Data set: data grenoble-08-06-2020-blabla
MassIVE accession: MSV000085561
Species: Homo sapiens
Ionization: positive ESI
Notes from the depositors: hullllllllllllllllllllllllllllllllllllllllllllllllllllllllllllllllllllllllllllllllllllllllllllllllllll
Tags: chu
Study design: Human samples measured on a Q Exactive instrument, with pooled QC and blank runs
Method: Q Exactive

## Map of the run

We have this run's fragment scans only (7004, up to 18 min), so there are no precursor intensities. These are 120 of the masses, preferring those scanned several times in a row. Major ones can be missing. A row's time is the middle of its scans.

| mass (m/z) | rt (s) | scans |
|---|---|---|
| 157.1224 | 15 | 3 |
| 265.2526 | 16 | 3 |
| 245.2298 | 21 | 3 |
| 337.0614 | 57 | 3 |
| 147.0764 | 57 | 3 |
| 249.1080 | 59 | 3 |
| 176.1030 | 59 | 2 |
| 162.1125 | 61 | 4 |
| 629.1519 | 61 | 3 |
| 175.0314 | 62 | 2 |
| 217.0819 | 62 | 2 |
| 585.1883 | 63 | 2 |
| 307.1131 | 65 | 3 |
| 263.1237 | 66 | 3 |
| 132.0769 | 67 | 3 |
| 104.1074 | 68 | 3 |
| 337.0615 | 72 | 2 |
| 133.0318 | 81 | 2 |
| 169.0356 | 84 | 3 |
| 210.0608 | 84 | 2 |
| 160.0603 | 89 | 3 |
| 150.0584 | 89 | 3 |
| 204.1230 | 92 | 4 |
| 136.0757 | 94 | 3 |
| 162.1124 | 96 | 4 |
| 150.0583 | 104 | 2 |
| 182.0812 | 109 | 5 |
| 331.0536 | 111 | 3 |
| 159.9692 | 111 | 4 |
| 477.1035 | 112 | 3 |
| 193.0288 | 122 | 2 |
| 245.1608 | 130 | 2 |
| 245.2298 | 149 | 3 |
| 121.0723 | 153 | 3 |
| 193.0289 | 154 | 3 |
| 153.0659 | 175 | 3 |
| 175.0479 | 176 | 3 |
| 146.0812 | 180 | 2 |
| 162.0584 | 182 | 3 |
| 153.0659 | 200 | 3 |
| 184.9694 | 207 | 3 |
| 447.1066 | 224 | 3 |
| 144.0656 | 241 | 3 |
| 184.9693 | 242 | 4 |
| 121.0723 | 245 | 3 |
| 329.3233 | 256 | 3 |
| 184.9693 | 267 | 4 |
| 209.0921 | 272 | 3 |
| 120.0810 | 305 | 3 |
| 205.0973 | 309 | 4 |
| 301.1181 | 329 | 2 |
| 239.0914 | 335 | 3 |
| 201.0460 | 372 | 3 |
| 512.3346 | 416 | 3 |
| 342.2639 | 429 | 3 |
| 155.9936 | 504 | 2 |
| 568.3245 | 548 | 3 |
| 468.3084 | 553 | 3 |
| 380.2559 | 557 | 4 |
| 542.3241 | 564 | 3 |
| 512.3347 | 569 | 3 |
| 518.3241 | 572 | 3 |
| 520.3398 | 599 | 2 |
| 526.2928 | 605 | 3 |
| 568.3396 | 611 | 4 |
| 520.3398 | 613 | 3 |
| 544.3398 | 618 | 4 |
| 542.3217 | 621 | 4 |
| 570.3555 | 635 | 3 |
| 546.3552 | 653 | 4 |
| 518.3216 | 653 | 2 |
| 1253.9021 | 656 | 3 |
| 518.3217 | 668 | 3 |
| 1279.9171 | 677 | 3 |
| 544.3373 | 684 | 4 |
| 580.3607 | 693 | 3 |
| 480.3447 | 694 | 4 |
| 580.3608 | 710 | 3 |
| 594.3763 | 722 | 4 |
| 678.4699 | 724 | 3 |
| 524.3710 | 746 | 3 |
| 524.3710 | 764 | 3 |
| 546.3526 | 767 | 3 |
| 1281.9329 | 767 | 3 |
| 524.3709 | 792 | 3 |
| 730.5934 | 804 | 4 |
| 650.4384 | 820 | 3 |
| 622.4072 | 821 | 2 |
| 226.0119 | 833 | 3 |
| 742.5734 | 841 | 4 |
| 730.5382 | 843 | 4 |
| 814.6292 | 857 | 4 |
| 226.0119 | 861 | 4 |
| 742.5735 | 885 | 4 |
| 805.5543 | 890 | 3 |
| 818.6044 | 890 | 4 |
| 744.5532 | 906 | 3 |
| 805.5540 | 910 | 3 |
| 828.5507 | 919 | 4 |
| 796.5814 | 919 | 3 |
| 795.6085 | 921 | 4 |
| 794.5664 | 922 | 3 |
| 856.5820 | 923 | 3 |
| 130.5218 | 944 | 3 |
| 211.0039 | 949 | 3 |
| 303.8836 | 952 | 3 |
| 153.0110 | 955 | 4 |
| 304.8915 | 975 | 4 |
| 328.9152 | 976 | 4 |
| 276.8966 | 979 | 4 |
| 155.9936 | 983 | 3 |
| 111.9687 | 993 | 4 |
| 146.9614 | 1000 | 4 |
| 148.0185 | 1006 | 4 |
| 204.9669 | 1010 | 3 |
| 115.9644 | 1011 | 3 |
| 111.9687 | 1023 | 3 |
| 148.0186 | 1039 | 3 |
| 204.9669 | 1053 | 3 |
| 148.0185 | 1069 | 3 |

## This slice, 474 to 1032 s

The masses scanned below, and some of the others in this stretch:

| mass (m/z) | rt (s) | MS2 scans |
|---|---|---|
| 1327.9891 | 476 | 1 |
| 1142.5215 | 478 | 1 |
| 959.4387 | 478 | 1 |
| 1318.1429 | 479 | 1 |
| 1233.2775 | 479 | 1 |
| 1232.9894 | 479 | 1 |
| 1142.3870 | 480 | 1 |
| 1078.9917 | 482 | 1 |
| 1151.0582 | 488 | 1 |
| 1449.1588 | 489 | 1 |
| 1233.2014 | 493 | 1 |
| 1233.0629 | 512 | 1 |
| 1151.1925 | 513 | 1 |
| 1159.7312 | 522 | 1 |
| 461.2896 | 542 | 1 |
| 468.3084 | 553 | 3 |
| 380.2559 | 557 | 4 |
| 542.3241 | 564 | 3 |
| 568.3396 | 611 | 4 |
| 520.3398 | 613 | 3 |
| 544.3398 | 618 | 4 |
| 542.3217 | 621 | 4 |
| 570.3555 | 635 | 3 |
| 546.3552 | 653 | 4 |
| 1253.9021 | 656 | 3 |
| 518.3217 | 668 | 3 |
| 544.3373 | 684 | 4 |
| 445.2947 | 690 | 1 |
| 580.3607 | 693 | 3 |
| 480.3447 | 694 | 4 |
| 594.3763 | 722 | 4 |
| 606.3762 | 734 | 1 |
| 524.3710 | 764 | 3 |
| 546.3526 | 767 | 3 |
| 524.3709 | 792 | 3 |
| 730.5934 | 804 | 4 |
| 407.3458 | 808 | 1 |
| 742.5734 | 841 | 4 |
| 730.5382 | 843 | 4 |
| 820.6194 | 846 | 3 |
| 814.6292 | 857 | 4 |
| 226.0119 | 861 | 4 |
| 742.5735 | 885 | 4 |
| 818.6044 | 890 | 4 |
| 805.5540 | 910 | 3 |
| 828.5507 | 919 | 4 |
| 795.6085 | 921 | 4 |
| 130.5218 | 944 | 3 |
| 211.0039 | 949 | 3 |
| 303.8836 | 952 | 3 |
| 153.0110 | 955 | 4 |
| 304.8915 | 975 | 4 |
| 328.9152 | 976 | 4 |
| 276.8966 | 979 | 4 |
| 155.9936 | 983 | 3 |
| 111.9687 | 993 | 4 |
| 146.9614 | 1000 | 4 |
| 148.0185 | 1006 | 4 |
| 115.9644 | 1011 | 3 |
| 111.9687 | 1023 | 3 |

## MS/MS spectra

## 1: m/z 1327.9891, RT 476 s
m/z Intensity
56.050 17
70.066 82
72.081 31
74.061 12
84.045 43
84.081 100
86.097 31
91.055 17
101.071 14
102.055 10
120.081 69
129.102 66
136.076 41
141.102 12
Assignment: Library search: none. Formula: undetermined. Small ions: 136.076 C8H10NO+, 129.102 C6H13N2O+, 120.081 C8H10N+, 102.055 C4H8NO2+, 101.071 C4H9N2O+, 91.055 C7H7+, 86.097 C5H12N+, 84.081 C5H10N+, 84.045 C4H6NO+, 74.061 C3H8NO+, 72.081 C4H10N+, 70.066 C4H8N+. Possible markers: 136.076 (tyrosine immonium), 120.081 (phenylalanine immonium), 91.055 (benzyl or tropylium).

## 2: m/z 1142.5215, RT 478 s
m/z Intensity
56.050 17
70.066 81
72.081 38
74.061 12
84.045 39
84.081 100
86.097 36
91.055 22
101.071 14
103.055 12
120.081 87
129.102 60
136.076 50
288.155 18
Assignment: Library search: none. Formula: undetermined. Small ions: 136.076 C8H10NO+, 129.102 C6H13N2O+, 120.081 C8H10N+, 103.055 C8H7+, 101.071 C4H9N2O+, 91.055 C7H7+, 86.097 C5H12N+, 84.081 C5H10N+, 84.045 C4H6NO+, 74.061 C3H8NO+, 72.081 C4H10N+, 70.066 C4H8N+. Possible markers: 136.076 (tyrosine immonium), 120.081 (phenylalanine immonium), 91.055 (benzyl or tropylium).

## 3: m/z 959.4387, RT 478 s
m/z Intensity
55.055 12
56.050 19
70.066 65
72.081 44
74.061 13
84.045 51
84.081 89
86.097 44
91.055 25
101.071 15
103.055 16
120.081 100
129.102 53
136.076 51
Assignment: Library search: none. Formula: undetermined. Small ions: 136.076 C8H10NO+, 129.102 C6H13N2O+, 120.081 C8H10N+, 103.055 C8H7+, 101.071 C4H9N2O+, 91.055 C7H7+, 86.097 C5H12N+, 84.081 C5H10N+, 84.045 C4H6NO+, 74.061 C3H8NO+, 72.081 C4H10N+, 70.066 C4H8N+. Possible markers: 136.076 (tyrosine immonium), 120.081 (phenylalanine immonium), 91.055 (benzyl or tropylium).

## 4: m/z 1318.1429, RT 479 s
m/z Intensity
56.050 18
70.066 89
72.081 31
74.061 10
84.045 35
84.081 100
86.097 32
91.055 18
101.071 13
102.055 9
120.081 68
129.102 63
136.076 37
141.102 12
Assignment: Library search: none. Formula: undetermined. Small ions: 136.076 C8H10NO+, 129.102 C6H13N2O+, 120.081 C8H10N+, 102.055 C4H8NO2+, 101.071 C4H9N2O+, 91.055 C7H7+, 86.097 C5H12N+, 84.081 C5H10N+, 84.045 C4H6NO+, 74.061 C3H8NO+, 72.081 C4H10N+, 70.066 C4H8N+. Possible markers: 136.076 (tyrosine immonium), 120.081 (phenylalanine immonium), 91.055 (benzyl or tropylium).

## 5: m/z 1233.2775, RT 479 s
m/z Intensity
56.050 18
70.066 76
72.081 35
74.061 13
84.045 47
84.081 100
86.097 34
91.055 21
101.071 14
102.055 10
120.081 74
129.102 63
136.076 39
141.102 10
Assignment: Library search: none. Formula: undetermined. Small ions: 136.076 C8H10NO+, 129.102 C6H13N2O+, 120.081 C8H10N+, 102.055 C4H8NO2+, 101.071 C4H9N2O+, 91.055 C7H7+, 86.097 C5H12N+, 84.081 C5H10N+, 84.045 C4H6NO+, 74.061 C3H8NO+, 72.081 C4H10N+, 70.066 C4H8N+. Possible markers: 136.076 (tyrosine immonium), 120.081 (phenylalanine immonium), 91.055 (benzyl or tropylium).

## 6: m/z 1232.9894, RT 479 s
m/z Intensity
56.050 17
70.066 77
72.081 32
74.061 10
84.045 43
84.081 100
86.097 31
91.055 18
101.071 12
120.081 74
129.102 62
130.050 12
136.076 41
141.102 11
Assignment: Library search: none. Formula: undetermined. Small ions: 141.102 C7H13N2O+, 136.076 C8H10NO+, 130.050 C5H8NO3+, 129.102 C6H13N2O+, 120.081 C8H10N+, 101.071 C4H9N2O+, 91.055 C7H7+, 86.097 C5H12N+, 84.081 C5H10N+, 84.045 C4H6NO+, 74.061 C3H8NO+, 72.081 C4H10N+, 70.066 C4H8N+. Possible markers: 136.076 (tyrosine immonium), 120.081 (phenylalanine immonium), 91.055 (benzyl or tropylium).

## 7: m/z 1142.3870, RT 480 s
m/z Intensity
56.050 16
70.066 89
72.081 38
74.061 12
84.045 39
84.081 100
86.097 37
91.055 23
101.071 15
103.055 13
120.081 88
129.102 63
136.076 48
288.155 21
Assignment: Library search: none. Formula: undetermined. Small ions: 136.076 C8H10NO+, 129.102 C6H13N2O+, 120.081 C8H10N+, 103.055 C8H7+, 101.071 C4H9N2O+, 91.055 C7H7+, 86.097 C5H12N+, 84.081 C5H10N+, 84.045 C4H6NO+, 74.061 C3H8NO+, 72.081 C4H10N+, 70.066 C4H8N+. Possible markers: 136.076 (tyrosine immonium), 120.081 (phenylalanine immonium), 91.055 (benzyl or tropylium).

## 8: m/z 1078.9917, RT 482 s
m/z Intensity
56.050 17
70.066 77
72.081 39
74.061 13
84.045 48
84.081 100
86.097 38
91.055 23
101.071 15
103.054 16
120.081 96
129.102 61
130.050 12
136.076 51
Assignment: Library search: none. Formula: undetermined. Small ions: 130.050 C5H8NO3+, 129.102 C6H13N2O+, 120.081 C8H10N+, 103.054 C8H7+, 101.071 C4H9N2O+, 91.055 C7H7+, 86.097 C5H12N+, 84.081 C5H10N+, 84.045 C4H6NO+, 74.061 C3H8NO+, 72.081 C4H10N+, 70.066 C4H8N+. Possible markers: 120.081 (phenylalanine immonium), 91.055 (benzyl or tropylium), 86.097 (leucine or isoleucine immonium).

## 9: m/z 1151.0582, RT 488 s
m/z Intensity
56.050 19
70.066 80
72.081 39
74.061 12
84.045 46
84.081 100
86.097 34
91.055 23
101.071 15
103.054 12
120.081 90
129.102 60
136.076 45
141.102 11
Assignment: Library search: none. Formula: undetermined. Small ions: 136.076 C8H10NO+, 129.102 C6H13N2O+, 120.081 C8H10N+, 103.054 C8H7+, 101.071 C4H9N2O+, 91.055 C7H7+, 86.097 C5H12N+, 84.081 C5H10N+, 84.045 C4H6NO+, 74.061 C3H8NO+, 72.081 C4H10N+, 70.066 C4H8N+. Possible markers: 136.076 (tyrosine immonium), 120.081 (phenylalanine immonium), 91.055 (benzyl or tropylium).

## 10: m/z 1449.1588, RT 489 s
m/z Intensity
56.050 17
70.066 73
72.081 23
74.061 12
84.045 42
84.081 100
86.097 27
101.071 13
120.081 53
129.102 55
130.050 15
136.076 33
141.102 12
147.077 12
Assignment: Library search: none. Formula: undetermined. Small ions: 147.077 C5H11N2O3+, 141.102 C7H13N2O+, 136.076 C8H10NO+, 130.050 C5H8NO3+, 129.102 C6H13N2O+, 120.081 C8H10N+, 101.071 C4H9N2O+, 86.097 C5H12N+, 84.081 C5H10N+, 84.045 C4H6NO+, 74.061 C3H8NO+, 72.081 C4H10N+, 70.066 C4H8N+. Possible markers: 136.076 (tyrosine immonium), 120.081 (phenylalanine immonium), 86.097 (leucine or isoleucine immonium).

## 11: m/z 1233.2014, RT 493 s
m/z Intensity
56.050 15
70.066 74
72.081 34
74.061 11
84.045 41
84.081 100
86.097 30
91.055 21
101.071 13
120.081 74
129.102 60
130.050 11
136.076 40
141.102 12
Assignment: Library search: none. Formula: undetermined. Small ions: 136.076 C8H10NO+, 130.050 C5H8NO3+, 129.102 C6H13N2O+, 120.081 C8H10N+, 101.071 C4H9N2O+, 91.055 C7H7+, 86.097 C5H12N+, 84.081 C5H10N+, 84.045 C4H6NO+, 74.061 C3H8NO+, 72.081 C4H10N+, 70.066 C4H8N+. Possible markers: 136.076 (tyrosine immonium), 120.081 (phenylalanine immonium), 91.055 (benzyl or tropylium).

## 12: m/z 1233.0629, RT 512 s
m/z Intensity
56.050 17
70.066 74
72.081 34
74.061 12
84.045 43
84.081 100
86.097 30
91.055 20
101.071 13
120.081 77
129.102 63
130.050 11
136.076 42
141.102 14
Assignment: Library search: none. Formula: undetermined. Small ions: 141.102 C7H13N2O+, 136.076 C8H10NO+, 130.050 C5H8NO3+, 129.102 C6H13N2O+, 120.081 C8H10N+, 101.071 C4H9N2O+, 91.055 C7H7+, 86.097 C5H12N+, 84.081 C5H10N+, 84.045 C4H6NO+, 74.061 C3H8NO+, 72.081 C4H10N+, 70.066 C4H8N+. Possible markers: 136.076 (tyrosine immonium), 120.081 (phenylalanine immonium), 91.055 (benzyl or tropylium).

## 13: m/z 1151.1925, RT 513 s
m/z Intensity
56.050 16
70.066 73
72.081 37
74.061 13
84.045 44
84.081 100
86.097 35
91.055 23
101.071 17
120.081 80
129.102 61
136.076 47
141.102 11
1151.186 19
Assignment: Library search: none. Formula: undetermined. Small ions: 136.076 C8H10NO+, 129.102 C6H13N2O+, 120.081 C8H10N+, 101.071 C4H9N2O+, 91.055 C7H7+, 86.097 C5H12N+, 84.081 C5H10N+, 84.045 C4H6NO+, 74.061 C3H8NO+, 72.081 C4H10N+, 70.066 C4H8N+. Possible markers: 136.076 (tyrosine immonium), 120.081 (phenylalanine immonium), 91.055 (benzyl or tropylium).

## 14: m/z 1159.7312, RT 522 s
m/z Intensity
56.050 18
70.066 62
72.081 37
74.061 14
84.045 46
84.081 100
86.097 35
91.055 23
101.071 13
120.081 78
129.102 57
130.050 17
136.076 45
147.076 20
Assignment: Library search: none. Formula: undetermined. Small ions: 147.076 C5H11N2O3+, 136.076 C8H10NO+, 130.050 C5H8NO3+, 129.102 C6H13N2O+, 120.081 C8H10N+, 101.071 C4H9N2O+, 91.055 C7H7+, 86.097 C5H12N+, 84.081 C5H10N+, 84.045 C4H6NO+, 74.061 C3H8NO+, 72.081 C4H10N+, 70.066 C4H8N+. Possible markers: 136.076 (tyrosine immonium), 120.081 (phenylalanine immonium), 91.055 (benzyl or tropylium).

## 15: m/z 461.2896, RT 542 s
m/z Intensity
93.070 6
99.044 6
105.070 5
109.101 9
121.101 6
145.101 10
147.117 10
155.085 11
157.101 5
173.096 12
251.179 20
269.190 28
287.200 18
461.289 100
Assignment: Ion C27H41O6+, likely [M+H]+ of C27H40O6; structure open. Confidence 0.82. Likely class: Steroids and steroid derivatives.
Peak formulas, by exact mass: 93.070 = C7H9+; 99.044 = C5H7O2+; 105.070 = C8H9+; 109.101 = C8H13+; 121.101 = C9H13+; 145.101 = C11H13+; 147.117 = C11H15+; 155.085 = C12H11+; 157.101 = C12H13+; 173.096 = C12H13O+; 461.289 = C27H41O6+ (precursor)

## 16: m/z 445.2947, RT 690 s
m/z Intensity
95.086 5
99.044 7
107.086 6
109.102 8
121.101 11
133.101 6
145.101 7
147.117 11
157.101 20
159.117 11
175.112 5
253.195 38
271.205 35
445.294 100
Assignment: Ion C27H41O5+, likely [M+H]+ of C27H40O5; structure open. Confidence 0.95. Likely class: Steroids and steroid derivatives.
Peak formulas, by exact mass: 95.086 = C7H11+; 99.044 = C5H7O2+; 107.086 = C8H11+; 109.102 = C8H13+; 121.101 = C9H13+; 133.101 = C10H13+; 145.101 = C11H13+; 147.117 = C11H15+; 157.101 = C12H13+; 159.117 = C12H15+; 175.112 = C12H15O+; 445.294 = C27H41O5+ (precursor)

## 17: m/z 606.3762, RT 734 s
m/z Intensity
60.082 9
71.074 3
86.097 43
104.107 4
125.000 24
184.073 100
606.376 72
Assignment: A weak lead: PC 22:2;O, C30H56NO9P, [M+H]+. Confidence 0.56.
Peak formulas, by exact mass: 60.082 = C3H10N+; 86.097 = C5H12N+; 125.000 = C2H6O4P+; 184.073 = C5H15NO4P+; 606.376 = C30H57NO9P+ (precursor)

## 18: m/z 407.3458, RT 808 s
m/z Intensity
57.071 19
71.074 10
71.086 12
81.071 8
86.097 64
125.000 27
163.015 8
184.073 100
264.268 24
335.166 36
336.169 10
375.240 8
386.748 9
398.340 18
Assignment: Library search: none. Formula: undetermined. Small ions: 86.097 C5H12N+, 81.071 C6H9+, 71.086 C5H11+.

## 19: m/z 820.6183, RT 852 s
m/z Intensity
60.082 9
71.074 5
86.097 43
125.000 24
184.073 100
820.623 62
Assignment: Likely the lipid PC O-40:6 (C48H86NO7P, [M+H]+). Confidence 0.75.
Peak formulas, by exact mass: 60.082 = C3H10N+; 86.097 = C5H12N+; 125.000 = C2H6O4P+; 184.073 = C5H15NO4P+; 820.623 = C48H87NO7P+ (precursor)

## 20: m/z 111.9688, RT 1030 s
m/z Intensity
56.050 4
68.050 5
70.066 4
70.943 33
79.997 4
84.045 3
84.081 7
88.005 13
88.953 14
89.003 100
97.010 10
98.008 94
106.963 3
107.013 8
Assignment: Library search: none. Formula: undetermined.

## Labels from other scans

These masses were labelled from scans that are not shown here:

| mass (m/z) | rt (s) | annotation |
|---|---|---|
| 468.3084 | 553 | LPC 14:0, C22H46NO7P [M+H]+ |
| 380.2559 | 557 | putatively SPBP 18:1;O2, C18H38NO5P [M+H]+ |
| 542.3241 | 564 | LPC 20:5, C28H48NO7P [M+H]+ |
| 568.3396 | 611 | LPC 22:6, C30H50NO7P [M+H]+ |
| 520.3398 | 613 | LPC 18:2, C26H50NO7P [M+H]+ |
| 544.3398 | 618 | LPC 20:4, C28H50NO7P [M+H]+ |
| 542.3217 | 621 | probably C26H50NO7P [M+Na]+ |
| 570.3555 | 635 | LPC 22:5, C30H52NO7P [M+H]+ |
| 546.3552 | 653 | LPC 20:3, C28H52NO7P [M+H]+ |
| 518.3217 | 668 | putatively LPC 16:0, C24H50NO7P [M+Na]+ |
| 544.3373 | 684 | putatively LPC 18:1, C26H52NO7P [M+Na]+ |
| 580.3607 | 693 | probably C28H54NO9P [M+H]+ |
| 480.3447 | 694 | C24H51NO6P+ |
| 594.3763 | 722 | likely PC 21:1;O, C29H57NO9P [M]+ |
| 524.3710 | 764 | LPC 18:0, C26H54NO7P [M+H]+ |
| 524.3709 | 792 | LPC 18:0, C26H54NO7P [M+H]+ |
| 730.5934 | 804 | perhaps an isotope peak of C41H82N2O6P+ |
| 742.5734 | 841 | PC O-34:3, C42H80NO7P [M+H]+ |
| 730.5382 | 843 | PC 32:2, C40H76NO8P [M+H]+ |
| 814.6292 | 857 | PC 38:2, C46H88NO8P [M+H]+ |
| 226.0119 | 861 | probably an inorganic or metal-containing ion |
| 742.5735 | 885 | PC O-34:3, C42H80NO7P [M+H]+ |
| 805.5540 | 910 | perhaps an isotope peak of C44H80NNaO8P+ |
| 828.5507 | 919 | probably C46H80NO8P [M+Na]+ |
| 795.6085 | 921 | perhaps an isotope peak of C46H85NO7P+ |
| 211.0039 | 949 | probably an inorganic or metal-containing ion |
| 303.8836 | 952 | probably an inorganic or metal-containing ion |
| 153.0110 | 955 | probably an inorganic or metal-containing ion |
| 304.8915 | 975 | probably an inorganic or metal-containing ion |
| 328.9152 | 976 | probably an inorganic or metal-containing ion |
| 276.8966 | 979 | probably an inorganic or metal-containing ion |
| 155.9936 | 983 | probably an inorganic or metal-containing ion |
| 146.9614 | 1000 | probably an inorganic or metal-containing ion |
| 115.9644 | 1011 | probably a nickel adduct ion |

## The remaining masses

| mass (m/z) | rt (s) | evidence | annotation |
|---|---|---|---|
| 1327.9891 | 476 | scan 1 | unassigned |
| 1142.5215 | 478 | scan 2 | unassigned |
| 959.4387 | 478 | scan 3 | unassigned |
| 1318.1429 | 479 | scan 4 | unassigned |
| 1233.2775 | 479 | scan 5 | unassigned |
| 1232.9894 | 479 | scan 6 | unassigned |
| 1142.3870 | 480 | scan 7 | unassigned |
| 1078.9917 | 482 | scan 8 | unassigned |
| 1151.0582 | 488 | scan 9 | unassigned |
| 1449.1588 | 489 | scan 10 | unassigned |
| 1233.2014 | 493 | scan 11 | unassigned |
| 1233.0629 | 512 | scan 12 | unassigned |
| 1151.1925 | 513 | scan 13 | unassigned |
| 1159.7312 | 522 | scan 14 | unassigned |
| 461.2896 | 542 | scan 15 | probably C27H40O6 [M+H]+ |
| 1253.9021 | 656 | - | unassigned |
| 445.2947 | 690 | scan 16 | probably C27H40O5 [M+H]+ |
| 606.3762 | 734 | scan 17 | tentatively PC 22:2;O, C30H56NO9P [M+H]+ |
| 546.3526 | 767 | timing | probably [M+Na]+ of the molecule that gives 524.3710 (LPC 18:0) |
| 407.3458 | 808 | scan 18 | unassigned |
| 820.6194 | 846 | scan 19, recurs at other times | likely PC O-40:6, C48H86NO7P [M+H]+ (perhaps background, or a peak's tail) |
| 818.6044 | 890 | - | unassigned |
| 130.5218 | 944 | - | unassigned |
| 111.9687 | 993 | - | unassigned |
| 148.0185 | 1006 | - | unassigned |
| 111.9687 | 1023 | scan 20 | unassigned |

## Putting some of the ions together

- At 764 s, 2 masses probably come from one molecule, LPC 18:0 (C26H54NO7P): 524.3710 [M+H]+ and 546.3526 [M+Na]+.